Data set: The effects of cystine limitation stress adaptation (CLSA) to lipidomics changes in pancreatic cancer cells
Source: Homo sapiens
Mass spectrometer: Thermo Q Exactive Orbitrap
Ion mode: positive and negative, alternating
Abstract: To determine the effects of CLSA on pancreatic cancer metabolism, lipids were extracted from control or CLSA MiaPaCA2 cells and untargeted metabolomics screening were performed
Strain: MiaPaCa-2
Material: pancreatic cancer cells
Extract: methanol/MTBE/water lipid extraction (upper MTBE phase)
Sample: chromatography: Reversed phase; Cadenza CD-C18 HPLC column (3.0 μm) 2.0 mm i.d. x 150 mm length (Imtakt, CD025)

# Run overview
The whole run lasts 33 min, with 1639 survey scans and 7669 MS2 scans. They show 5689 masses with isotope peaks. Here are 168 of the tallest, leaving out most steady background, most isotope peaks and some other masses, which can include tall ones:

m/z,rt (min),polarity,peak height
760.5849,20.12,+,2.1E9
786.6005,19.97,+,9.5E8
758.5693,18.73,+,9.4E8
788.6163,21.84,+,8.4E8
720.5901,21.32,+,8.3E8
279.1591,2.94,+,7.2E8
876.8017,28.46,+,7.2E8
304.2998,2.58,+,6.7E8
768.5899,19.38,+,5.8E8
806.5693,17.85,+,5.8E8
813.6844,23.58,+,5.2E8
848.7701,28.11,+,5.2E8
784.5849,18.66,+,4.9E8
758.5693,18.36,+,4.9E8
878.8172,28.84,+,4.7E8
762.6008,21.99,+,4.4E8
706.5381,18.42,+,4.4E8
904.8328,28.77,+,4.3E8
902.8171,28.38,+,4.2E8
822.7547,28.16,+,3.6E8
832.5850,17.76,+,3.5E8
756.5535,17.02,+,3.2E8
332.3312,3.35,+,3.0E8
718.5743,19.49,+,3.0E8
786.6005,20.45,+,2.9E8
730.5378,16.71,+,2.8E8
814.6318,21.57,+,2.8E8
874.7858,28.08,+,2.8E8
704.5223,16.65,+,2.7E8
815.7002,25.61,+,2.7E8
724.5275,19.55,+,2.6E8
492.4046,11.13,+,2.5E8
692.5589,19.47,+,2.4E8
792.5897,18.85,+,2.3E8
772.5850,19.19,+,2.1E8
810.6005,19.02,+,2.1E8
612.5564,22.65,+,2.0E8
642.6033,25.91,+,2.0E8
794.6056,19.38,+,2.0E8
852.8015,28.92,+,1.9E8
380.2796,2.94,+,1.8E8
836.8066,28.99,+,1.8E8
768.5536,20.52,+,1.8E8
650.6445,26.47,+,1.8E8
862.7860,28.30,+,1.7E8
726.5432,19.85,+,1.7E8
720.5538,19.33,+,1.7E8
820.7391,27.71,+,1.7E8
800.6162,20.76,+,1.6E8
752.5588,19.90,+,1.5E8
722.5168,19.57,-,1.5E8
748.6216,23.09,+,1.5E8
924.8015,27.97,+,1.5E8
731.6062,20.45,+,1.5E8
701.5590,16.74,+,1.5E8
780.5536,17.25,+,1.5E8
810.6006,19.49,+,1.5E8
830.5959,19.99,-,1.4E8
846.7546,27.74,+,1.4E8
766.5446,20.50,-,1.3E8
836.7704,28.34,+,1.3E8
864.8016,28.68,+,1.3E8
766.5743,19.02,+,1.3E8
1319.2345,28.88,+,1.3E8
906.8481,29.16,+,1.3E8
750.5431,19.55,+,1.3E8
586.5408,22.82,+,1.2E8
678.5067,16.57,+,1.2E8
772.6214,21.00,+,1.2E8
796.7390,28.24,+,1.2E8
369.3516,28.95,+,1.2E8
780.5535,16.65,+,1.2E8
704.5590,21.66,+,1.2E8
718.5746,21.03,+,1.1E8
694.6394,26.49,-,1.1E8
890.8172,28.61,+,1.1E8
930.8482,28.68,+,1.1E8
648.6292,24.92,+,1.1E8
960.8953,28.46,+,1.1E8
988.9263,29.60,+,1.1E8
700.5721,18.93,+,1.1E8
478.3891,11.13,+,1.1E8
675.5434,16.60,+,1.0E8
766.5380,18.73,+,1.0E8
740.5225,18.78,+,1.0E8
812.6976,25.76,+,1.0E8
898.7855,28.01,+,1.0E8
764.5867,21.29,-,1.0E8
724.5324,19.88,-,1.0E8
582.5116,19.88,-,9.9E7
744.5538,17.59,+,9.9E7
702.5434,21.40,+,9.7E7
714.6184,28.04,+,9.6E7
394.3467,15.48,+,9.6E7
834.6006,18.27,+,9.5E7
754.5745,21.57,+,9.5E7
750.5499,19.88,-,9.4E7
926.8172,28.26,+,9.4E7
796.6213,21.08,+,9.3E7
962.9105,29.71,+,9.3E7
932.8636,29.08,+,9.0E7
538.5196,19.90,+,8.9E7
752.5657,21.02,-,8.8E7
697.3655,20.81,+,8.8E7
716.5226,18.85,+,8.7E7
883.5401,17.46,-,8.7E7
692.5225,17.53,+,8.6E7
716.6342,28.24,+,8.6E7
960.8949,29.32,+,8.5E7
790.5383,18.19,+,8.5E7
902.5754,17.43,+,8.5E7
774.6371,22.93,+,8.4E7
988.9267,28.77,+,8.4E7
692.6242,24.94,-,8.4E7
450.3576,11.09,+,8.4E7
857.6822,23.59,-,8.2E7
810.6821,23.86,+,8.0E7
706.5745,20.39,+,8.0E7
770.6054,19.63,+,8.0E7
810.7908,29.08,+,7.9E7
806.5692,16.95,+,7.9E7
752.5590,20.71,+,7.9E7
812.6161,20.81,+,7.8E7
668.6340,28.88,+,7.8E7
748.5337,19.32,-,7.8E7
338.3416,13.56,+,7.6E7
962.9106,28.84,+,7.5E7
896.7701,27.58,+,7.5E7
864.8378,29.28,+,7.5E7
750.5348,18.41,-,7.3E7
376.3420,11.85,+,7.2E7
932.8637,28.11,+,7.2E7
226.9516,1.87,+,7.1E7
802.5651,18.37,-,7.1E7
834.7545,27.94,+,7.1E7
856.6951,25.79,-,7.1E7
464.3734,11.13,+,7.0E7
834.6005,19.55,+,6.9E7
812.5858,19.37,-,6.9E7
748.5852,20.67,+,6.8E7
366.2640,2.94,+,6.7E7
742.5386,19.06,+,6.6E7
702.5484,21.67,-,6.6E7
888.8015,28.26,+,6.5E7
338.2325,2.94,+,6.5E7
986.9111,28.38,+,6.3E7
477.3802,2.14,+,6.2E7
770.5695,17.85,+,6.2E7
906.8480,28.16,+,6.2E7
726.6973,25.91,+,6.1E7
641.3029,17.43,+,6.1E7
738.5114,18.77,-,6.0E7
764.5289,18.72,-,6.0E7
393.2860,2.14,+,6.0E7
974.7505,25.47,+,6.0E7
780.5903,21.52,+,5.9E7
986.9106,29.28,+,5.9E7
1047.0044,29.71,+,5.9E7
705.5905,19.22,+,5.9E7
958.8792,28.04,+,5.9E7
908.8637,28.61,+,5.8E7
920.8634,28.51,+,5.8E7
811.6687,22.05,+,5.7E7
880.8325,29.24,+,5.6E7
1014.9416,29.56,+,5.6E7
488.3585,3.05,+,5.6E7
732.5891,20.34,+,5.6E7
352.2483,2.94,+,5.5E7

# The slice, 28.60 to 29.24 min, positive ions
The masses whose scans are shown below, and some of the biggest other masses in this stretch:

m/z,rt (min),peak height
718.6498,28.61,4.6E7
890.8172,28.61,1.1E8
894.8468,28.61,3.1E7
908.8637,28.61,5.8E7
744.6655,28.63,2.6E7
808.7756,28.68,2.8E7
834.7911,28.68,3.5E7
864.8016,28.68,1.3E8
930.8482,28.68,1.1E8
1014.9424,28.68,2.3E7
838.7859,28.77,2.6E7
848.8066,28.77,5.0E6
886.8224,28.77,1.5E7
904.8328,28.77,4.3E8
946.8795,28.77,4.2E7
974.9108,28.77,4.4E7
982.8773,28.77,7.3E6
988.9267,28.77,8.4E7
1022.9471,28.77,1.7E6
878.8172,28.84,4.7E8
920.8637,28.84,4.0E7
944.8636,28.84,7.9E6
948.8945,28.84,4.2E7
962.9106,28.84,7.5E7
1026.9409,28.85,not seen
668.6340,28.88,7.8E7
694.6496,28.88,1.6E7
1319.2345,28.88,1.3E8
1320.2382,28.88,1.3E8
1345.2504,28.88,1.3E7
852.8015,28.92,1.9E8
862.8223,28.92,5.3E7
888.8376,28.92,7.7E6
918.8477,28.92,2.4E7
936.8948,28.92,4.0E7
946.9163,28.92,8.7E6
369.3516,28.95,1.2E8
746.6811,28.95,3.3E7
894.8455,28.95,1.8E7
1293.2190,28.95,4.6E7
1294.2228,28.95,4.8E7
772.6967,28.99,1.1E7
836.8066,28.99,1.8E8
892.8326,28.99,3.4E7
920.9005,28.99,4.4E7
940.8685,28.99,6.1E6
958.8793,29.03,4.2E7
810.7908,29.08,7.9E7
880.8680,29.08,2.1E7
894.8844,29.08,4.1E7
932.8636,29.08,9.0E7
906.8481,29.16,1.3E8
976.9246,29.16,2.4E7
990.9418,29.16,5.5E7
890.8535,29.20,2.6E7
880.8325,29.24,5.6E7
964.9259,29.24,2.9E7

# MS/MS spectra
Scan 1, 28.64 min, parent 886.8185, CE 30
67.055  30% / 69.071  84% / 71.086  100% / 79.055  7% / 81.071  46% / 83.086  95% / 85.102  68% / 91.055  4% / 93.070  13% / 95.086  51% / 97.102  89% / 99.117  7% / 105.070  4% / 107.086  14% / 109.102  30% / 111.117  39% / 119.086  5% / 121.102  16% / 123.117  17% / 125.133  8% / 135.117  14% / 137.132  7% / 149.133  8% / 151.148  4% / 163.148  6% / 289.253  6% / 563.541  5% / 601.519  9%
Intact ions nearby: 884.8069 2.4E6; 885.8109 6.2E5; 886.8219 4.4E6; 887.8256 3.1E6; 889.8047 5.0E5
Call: Likely formula C57H104O5 ([M+NH4]+, ion C57H108NO5+). Estimated probability 0.86.
Assigned peaks:
m/z 67.055 C5H7+
m/z 69.071 C5H9+
m/z 71.086 C5H11+
m/z 79.055 C6H7+
m/z 81.071 C6H9+
m/z 83.086 C6H11+
m/z 85.102 C6H13+
m/z 91.055 C7H7+
m/z 93.070 C7H9+
m/z 95.086 C7H11+
m/z 97.102 C7H13+
m/z 99.117 C7H15+
m/z 105.070 C8H9+
m/z 107.086 C8H11+
m/z 109.102 C8H13+
m/z 111.117 C8H15+
m/z 119.086 C9H11+
m/z 121.102 C9H13+
m/z 123.117 C9H15+
m/z 125.133 C9H17+
m/z 135.117 C10H15+
m/z 137.132 C10H17+
m/z 149.133 C11H17+
m/z 151.148 C11H19+
m/z 163.148 C12H19+
m/z 289.253 C20H33O+
m/z 563.541 C37H71O3+
m/z 601.519 C39H69O4+

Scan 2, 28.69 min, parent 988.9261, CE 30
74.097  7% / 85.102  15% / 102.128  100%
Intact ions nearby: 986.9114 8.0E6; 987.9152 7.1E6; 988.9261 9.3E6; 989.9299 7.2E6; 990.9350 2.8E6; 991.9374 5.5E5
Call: Best ion formula, uncertain: C63H122NO6+. Estimated probability 0.84. Class: Glycerolipids.
Assigned peaks:
m/z 85.102 C6H13+

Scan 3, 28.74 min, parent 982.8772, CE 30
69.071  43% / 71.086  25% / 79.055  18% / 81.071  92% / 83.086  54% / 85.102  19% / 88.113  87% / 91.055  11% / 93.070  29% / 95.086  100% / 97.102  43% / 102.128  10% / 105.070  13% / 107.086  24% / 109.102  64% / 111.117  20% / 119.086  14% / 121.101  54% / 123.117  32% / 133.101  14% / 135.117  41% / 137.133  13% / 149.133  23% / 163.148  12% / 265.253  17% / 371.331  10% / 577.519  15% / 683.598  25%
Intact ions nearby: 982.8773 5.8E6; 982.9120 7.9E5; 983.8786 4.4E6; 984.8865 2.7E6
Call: Best ion formula, uncertain: C63H116NO6+. Estimated probability 0.69.
Assigned peaks:
m/z 69.071 C5H9+
m/z 71.086 C5H11+
m/z 79.055 C6H7+
m/z 81.071 C6H9+
m/z 83.086 C6H11+
m/z 85.102 C6H13+
m/z 91.055 C7H7+
m/z 93.070 C7H9+
m/z 95.086 C7H11+
m/z 97.102 C7H13+
m/z 105.070 C8H9+
m/z 107.086 C8H11+
m/z 109.102 C8H13+
m/z 111.117 C8H15+
m/z 119.086 C9H11+
m/z 121.101 C9H13+
m/z 123.117 C9H15+
m/z 133.101 C10H13+
m/z 135.117 C10H15+
m/z 137.133 C10H17+
m/z 149.133 C11H17+
m/z 163.148 C12H19+
m/z 265.253 C18H33O+
m/z 371.331 C26H43O+
m/z 577.519 C37H69O4+
m/z 683.598 C45H79O4+

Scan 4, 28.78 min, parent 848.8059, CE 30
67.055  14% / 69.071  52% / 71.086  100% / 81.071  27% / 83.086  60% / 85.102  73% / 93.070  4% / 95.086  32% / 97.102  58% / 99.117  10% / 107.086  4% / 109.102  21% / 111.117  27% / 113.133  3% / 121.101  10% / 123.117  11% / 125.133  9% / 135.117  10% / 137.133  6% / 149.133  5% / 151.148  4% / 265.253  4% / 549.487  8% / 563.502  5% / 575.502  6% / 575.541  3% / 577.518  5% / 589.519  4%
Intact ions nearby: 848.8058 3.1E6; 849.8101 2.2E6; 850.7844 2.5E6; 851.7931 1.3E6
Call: Fragments with one fitting formula: 149.133 C11H17+, 137.133 C10H17+, 135.117 C10H15+, 125.133 C9H17+, 123.117 C9H15+, 121.101 C9H13+, 111.117 C8H15+, 109.102 C8H13+, 99.117 C7H15+, 97.102 C7H13+, 95.086 C7H11+, 85.102 C6H13+, 83.086 C6H11+, 81.071 C6H9+, 71.086 C5H11+, 69.071 C5H9+, 67.055 C5H7+. No formula scored well. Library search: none.

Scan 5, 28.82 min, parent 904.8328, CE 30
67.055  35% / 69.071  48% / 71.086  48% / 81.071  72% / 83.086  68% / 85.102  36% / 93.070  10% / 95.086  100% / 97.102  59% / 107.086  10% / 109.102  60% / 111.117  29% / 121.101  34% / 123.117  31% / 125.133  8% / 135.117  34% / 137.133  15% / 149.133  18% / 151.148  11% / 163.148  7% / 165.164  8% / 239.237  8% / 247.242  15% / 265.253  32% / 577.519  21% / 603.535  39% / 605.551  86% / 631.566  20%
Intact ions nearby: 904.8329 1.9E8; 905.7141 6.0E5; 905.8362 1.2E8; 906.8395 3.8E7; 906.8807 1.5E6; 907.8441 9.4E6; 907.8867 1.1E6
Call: Lipid: TG 54:2 (C57H106O6, [M+NH4]+).
Assigned peaks:
m/z 67.055 C5H7+
m/z 69.071 C5H9+
m/z 71.086 C5H11+
m/z 81.071 C6H9+
m/z 83.086 C6H11+
m/z 85.102 C6H13+
m/z 93.070 C7H9+
m/z 95.086 C7H11+
m/z 97.102 C7H13+
m/z 107.086 C8H11+
m/z 109.102 C8H13+
m/z 111.117 C8H15+
m/z 121.101 C9H13+
m/z 123.117 C9H15+
m/z 125.133 C9H17+
m/z 135.117 C10H15+
m/z 137.133 C10H17+
m/z 149.133 C11H17+
m/z 151.148 C11H19+
m/z 163.148 C12H19+
m/z 165.164 C12H21+
m/z 239.237 C16H31O+
m/z 247.242 C18H31+
m/z 265.253 C18H33O+
m/z 577.519 C37H69O4+
m/z 603.535 C39H71O4+
m/z 605.551 C39H73O4+
m/z 631.566 C41H75O4+

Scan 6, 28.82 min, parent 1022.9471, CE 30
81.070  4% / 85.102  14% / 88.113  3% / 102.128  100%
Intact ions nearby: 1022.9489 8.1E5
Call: Fragments with one fitting formula: 102.128 C6H16N+, 85.102 C6H13+. No formula scored well. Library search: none.

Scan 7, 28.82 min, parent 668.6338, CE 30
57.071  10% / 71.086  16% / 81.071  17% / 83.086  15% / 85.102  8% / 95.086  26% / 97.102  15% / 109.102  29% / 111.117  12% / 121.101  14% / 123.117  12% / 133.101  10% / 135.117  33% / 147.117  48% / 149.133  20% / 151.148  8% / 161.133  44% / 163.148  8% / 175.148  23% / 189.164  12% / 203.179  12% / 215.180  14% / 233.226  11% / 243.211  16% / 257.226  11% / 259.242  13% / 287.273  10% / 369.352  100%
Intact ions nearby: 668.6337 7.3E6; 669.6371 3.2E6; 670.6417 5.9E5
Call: CE 18:1, C45H78O2, [M+NH4]+; cholesteryl ester by its class-specific fragments.
Assigned peaks:
m/z 57.071 C4H9+
m/z 71.086 C5H11+
m/z 81.071 C6H9+
m/z 83.086 C6H11+
m/z 85.102 C6H13+
m/z 95.086 C7H11+
m/z 97.102 C7H13+
m/z 109.102 C8H13+
m/z 111.117 C8H15+
m/z 121.101 C9H13+
m/z 123.117 C9H15+
m/z 133.101 C10H13+
m/z 135.117 C10H15+
m/z 147.117 C11H15+
m/z 149.133 C11H17+
m/z 151.148 C11H19+
m/z 161.133 C12H17+
m/z 163.148 C12H19+
m/z 175.148 C13H19+
m/z 189.164 C14H21+
m/z 203.179 C15H23+
m/z 215.180 C16H23+
m/z 233.226 C17H29+
m/z 243.211 C18H27+
m/z 257.226 C19H29+
m/z 259.242 C19H31+
m/z 287.273 C21H35+
m/z 369.352 C27H45+

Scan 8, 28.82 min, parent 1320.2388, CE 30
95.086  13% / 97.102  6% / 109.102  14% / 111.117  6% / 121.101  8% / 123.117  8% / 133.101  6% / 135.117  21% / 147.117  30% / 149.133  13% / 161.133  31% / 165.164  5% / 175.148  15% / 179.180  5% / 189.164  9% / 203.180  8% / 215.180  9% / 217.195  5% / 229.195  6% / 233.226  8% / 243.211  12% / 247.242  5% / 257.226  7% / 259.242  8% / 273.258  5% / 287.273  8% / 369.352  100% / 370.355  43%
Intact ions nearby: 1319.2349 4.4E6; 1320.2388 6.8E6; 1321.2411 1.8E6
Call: Fragments with one fitting formula: 161.133 C12H17+, 149.133 C11H17+, 147.117 C11H15+, 135.117 C10H15+, 133.101 C10H13+, 123.117 C9H15+, 121.101 C9H13+, 111.117 C8H15+, 109.102 C8H13+, 97.102 C7H13+, 95.086 C7H11+. No formula scored well. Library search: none.

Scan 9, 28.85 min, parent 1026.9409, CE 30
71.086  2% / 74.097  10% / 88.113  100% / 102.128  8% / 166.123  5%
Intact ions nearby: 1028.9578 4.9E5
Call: Best ion formula, uncertain: C66H124NO6+. Estimated probability 0.60.
Assigned peaks:
m/z 166.123 C10H16NO+

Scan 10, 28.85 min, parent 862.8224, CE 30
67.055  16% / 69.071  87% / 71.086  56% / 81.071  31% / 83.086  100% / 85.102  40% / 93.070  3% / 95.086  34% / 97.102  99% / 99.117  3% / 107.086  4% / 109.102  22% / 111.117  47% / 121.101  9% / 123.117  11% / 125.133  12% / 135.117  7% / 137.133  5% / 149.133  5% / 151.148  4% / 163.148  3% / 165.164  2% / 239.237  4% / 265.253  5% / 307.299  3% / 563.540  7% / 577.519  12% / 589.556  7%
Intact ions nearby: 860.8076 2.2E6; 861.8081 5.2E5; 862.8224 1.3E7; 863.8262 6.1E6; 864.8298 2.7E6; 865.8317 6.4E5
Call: Likely formula C55H104O5 ([M+NH4]+, ion C55H108NO5+). Estimated probability 0.95.
Assigned peaks:
m/z 67.055 C5H7+
m/z 69.071 C5H9+
m/z 71.086 C5H11+
m/z 81.071 C6H9+
m/z 83.086 C6H11+
m/z 85.102 C6H13+
m/z 95.086 C7H11+
m/z 97.102 C7H13+
m/z 109.102 C8H13+
m/z 111.117 C8H15+
m/z 121.101 C9H13+
m/z 123.117 C9H15+
m/z 125.133 C9H17+
m/z 135.117 C10H15+
m/z 137.133 C10H17+
m/z 149.133 C11H17+
m/z 265.253 C18H33O+
m/z 563.540 C37H71O3+
m/z 577.519 C37H69O4+
m/z 589.556 C39H73O3+

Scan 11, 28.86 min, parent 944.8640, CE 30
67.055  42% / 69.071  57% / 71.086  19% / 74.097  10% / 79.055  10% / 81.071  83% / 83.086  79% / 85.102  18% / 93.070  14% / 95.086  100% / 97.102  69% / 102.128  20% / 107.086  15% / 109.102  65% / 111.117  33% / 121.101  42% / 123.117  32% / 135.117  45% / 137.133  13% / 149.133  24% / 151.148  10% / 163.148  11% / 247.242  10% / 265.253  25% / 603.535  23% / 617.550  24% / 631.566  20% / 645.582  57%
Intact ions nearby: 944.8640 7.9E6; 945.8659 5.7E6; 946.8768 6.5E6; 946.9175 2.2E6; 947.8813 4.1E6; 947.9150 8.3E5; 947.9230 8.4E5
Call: Composition C60H114NO6+; not identified further. Estimated probability 0.99. Class: Glycerolipids.
Assigned peaks:
m/z 67.055 C5H7+
m/z 69.071 C5H9+
m/z 71.086 C5H11+
m/z 79.055 C6H7+
m/z 81.071 C6H9+
m/z 83.086 C6H11+
m/z 85.102 C6H13+
m/z 93.070 C7H9+
m/z 95.086 C7H11+
m/z 97.102 C7H13+
m/z 107.086 C8H11+
m/z 109.102 C8H13+
m/z 111.117 C8H15+
m/z 121.101 C9H13+
m/z 123.117 C9H15+
m/z 135.117 C10H15+
m/z 137.133 C10H17+
m/z 149.133 C11H17+
m/z 151.148 C11H19+
m/z 163.148 C12H19+
m/z 247.242 C18H31+
m/z 265.253 C18H33O+
m/z 603.535 C39H71O4+
m/z 617.550 C40H73O4+
m/z 631.566 C41H75O4+
m/z 645.582 C42H77O4+

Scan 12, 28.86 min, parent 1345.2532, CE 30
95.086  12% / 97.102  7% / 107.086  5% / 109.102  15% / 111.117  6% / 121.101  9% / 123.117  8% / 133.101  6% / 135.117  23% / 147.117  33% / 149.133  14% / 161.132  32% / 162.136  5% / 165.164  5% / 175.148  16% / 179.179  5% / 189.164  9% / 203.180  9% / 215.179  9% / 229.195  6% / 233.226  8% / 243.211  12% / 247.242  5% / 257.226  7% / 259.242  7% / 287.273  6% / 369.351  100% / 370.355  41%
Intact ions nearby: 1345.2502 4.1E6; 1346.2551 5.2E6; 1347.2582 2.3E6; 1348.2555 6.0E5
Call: Fragments with one fitting formula: 161.132 C12H17+, 149.133 C11H17+, 147.117 C11H15+, 135.117 C10H15+, 133.101 C10H13+, 123.117 C9H15+, 121.101 C9H13+, 111.117 C8H15+, 109.102 C8H13+, 97.102 C7H13+, 95.086 C7H11+. No formula scored well. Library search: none.

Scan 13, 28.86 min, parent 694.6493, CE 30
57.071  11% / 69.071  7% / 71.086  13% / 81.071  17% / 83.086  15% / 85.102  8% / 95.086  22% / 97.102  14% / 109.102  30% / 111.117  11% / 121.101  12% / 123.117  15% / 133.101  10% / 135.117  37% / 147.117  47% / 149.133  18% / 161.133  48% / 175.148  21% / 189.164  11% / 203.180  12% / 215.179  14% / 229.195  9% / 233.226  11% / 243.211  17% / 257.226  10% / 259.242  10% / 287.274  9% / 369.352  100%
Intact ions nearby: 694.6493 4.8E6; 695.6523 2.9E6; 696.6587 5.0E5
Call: cholesteryl ester; CE 20:2; C47H80O2; [M+NH4]+.
Assigned peaks:
m/z 57.071 C4H9+
m/z 69.071 C5H9+
m/z 71.086 C5H11+
m/z 81.071 C6H9+
m/z 83.086 C6H11+
m/z 85.102 C6H13+
m/z 95.086 C7H11+
m/z 97.102 C7H13+
m/z 109.102 C8H13+
m/z 111.117 C8H15+
m/z 121.101 C9H13+
m/z 123.117 C9H15+
m/z 133.101 C10H13+
m/z 135.117 C10H15+
m/z 147.117 C11H15+
m/z 149.133 C11H17+
m/z 161.133 C12H17+
m/z 175.148 C13H19+
m/z 189.164 C14H21+
m/z 203.180 C15H23+
m/z 215.179 C16H23+
m/z 229.195 C17H25+
m/z 233.226 C17H29+
m/z 243.211 C18H27+
m/z 257.226 C19H29+
m/z 259.242 C19H31+
m/z 287.274 C21H35+
m/z 369.352 C27H45+

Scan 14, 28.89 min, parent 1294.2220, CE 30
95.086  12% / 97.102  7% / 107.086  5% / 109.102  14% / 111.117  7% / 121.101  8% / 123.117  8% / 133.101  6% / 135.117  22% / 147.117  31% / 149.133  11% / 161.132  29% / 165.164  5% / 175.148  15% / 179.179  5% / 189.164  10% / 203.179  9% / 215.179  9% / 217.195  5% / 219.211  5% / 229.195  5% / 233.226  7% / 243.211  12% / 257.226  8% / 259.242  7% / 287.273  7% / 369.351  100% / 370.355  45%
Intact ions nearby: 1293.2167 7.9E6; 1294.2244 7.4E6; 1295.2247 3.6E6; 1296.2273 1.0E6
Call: Fragments with one fitting formula: 165.164 C12H21+, 161.132 C12H17+, 149.133 C11H17+, 147.117 C11H15+, 135.117 C10H15+, 133.101 C10H13+, 123.117 C9H15+, 121.101 C9H13+, 111.117 C8H15+, 109.102 C8H13+, 107.086 C8H11+, 97.102 C7H13+, 95.086 C7H11+. No formula scored well. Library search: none.

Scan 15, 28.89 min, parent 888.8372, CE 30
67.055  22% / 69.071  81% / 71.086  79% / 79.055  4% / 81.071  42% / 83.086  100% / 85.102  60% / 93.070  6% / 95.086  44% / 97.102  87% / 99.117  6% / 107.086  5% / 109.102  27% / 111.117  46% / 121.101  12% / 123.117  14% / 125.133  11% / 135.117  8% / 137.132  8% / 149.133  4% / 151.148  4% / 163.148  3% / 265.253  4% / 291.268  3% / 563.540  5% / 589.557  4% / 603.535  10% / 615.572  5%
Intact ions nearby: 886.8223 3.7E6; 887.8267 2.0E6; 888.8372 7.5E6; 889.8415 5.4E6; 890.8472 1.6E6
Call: Best ion formula, uncertain: C57H110NO5+.
Assigned peaks:
m/z 67.055 C5H7+
m/z 69.071 C5H9+
m/z 71.086 C5H11+
m/z 81.071 C6H9+
m/z 83.086 C6H11+
m/z 85.102 C6H13+
m/z 93.070 C7H9+
m/z 95.086 C7H11+
m/z 97.102 C7H13+
m/z 99.117 C7H15+
m/z 107.086 C8H11+
m/z 109.102 C8H13+
m/z 111.117 C8H15+
m/z 121.101 C9H13+
m/z 123.117 C9H15+
m/z 125.133 C9H17+
m/z 135.117 C10H15+
m/z 137.132 C10H17+
m/z 149.133 C11H17+
m/z 563.540 C37H71O3+
m/z 603.535 C39H71O4+
m/z 615.572 C41H75O3+

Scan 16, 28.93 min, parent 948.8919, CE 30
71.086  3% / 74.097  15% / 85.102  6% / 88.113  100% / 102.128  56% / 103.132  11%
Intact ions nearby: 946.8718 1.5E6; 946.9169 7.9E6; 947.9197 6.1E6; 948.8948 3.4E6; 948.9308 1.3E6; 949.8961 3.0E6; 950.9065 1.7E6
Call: Composition C60H118NO6+; not identified further. Estimated probability 0.90.
Assigned peaks:
m/z 85.102 C6H13+

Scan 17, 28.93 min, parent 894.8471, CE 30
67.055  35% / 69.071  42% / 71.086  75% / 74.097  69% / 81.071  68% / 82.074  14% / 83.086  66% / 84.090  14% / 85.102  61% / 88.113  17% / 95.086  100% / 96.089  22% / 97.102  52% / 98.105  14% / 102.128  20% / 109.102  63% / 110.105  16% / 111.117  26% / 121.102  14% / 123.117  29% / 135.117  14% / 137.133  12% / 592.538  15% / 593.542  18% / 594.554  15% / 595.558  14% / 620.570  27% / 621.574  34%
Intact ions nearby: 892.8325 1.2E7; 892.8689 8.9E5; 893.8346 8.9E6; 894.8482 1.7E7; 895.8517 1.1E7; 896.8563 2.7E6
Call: Composition C56H112NO6+; not identified further. Estimated probability 0.96. Class: Glycerolipids.
Assigned peaks:
m/z 67.055 C5H7+
m/z 69.071 C5H9+
m/z 71.086 C5H11+
m/z 81.071 C6H9+
m/z 83.086 C6H11+
m/z 85.102 C6H13+
m/z 95.086 C7H11+
m/z 97.102 C7H13+
m/z 109.102 C8H13+
m/z 111.117 C8H15+
m/z 121.102 C9H13+
m/z 123.117 C9H15+
m/z 135.117 C10H15+
m/z 137.133 C10H17+

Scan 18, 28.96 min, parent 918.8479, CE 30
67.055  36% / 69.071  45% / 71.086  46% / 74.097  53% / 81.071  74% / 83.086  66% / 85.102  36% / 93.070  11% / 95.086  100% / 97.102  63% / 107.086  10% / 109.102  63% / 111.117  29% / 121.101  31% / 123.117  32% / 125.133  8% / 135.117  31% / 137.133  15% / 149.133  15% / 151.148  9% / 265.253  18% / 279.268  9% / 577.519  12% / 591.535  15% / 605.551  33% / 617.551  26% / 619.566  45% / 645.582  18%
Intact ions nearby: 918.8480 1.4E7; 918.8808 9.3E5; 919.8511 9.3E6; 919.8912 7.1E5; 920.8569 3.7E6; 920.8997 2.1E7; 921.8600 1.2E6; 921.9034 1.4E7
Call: Composition C58H112NO6+; not identified further. Estimated probability 0.98. Class: Glycerolipids.
Assigned peaks:
m/z 67.055 C5H7+
m/z 69.071 C5H9+
m/z 71.086 C5H11+
m/z 81.071 C6H9+
m/z 83.086 C6H11+
m/z 85.102 C6H13+
m/z 93.070 C7H9+
m/z 95.086 C7H11+
m/z 97.102 C7H13+
m/z 107.086 C8H11+
m/z 109.102 C8H13+
m/z 111.117 C8H15+
m/z 121.101 C9H13+
m/z 123.117 C9H15+
m/z 125.133 C9H17+
m/z 135.117 C10H15+
m/z 137.133 C10H17+
m/z 149.133 C11H17+
m/z 151.148 C11H19+
m/z 265.253 C18H33O+
m/z 279.268 C19H35O+
m/z 577.519 C37H69O4+
m/z 591.535 C38H71O4+
m/z 605.551 C39H73O4+
m/z 617.551 C40H73O4+
m/z 619.566 C40H75O4+
m/z 645.582 C42H77O4+

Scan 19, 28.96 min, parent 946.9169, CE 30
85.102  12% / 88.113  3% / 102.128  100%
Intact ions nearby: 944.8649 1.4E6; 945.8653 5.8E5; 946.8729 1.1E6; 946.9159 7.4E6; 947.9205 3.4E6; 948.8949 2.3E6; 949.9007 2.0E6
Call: Fragments with one fitting formula: 102.128 C6H16N+, 85.102 C6H13+. No formula scored well. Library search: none.

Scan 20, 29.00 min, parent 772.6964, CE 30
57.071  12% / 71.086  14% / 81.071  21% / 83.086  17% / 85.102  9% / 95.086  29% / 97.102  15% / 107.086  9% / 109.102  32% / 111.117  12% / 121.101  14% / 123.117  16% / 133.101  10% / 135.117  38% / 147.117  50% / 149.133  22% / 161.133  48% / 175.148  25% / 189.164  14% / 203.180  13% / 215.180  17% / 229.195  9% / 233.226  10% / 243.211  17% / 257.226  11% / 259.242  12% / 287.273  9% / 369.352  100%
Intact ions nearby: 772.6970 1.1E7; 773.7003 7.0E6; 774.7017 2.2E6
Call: Probably CE 26:5, C53H86O2, as [M+NH4]+. Estimated probability 0.86.
Assigned peaks:
m/z 57.071 C4H9+
m/z 71.086 C5H11+
m/z 81.071 C6H9+
m/z 83.086 C6H11+
m/z 85.102 C6H13+
m/z 95.086 C7H11+
m/z 97.102 C7H13+
m/z 107.086 C8H11+
m/z 109.102 C8H13+
m/z 111.117 C8H15+
m/z 121.101 C9H13+
m/z 123.117 C9H15+
m/z 133.101 C10H13+
m/z 135.117 C10H15+
m/z 147.117 C11H15+
m/z 149.133 C11H17+
m/z 161.133 C12H17+
m/z 175.148 C13H19+
m/z 189.164 C14H21+
m/z 203.180 C15H23+
m/z 215.180 C16H23+
m/z 229.195 C17H25+
m/z 233.226 C17H29+
m/z 243.211 C18H27+
m/z 257.226 C19H29+
m/z 259.242 C19H31+
m/z 287.273 C21H35+
m/z 369.352 C27H45+

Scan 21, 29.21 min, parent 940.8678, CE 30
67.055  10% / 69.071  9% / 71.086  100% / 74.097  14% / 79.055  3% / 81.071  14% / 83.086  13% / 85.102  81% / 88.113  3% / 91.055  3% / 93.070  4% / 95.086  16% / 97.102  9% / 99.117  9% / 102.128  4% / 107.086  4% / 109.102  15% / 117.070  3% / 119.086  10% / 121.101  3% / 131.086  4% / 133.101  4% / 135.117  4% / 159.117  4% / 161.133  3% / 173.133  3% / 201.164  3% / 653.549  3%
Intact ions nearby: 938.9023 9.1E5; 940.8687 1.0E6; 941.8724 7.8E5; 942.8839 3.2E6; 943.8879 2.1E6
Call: Best ion formula, uncertain: C61H114NO5+.
Assigned peaks:
m/z 67.055 C5H7+
m/z 69.071 C5H9+
m/z 71.086 C5H11+
m/z 81.071 C6H9+
m/z 83.086 C6H11+
m/z 85.102 C6H13+
m/z 93.070 C7H9+
m/z 95.086 C7H11+
m/z 97.102 C7H13+
m/z 99.117 C7H15+
m/z 109.102 C8H13+
m/z 119.086 C9H11+
m/z 133.101 C10H13+

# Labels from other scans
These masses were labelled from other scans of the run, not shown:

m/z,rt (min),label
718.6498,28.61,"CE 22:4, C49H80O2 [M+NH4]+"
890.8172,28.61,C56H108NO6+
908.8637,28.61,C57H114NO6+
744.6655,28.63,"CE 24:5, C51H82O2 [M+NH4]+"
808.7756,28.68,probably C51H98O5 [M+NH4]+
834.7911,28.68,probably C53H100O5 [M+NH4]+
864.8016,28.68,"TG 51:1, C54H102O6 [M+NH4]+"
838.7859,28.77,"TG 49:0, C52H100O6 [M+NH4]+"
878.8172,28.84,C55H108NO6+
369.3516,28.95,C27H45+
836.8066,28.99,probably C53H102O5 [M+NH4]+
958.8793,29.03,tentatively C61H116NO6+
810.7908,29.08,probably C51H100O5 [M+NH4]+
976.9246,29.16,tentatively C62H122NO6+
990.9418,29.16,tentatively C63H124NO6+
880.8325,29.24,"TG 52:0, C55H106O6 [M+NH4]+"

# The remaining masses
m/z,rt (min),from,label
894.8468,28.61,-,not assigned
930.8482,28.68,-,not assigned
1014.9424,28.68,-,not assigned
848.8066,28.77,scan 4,not assigned
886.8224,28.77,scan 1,probably C57H104O5 [M+NH4]+
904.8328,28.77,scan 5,"TG 54:2, C57H106O6 [M+NH4]+"
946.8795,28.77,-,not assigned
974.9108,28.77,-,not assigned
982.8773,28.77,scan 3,tentatively C63H116NO6+
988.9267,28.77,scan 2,tentatively C63H122NO6+
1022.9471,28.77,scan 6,not assigned
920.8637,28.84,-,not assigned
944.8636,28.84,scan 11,C60H114NO6+
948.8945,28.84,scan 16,C60H118NO6+
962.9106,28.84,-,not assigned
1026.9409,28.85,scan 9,"tentatively C66H124NO6+ (not in the survey scan, so doubtful)"
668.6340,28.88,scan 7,"CE 18:1, C45H78O2 [M+NH4]+"
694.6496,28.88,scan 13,"CE 20:2, C47H80O2 [M+NH4]+"
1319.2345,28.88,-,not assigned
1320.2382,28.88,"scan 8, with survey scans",probably an isotope peak of 1319.2345
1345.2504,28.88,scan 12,not assigned
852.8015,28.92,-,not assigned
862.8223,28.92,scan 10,probably C55H104O5 [M+NH4]+
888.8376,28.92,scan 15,tentatively C57H110NO5+
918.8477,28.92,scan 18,C58H112NO6+
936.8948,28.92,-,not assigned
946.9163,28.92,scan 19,not assigned
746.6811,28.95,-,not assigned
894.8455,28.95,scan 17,C56H112NO6+
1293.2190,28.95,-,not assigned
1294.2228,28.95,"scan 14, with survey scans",probably an isotope peak of 1293.2190
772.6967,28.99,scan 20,"likely CE 26:5, C53H86O2 [M+NH4]+"
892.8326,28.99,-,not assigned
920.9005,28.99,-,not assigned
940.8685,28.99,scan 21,tentatively C61H114NO5+
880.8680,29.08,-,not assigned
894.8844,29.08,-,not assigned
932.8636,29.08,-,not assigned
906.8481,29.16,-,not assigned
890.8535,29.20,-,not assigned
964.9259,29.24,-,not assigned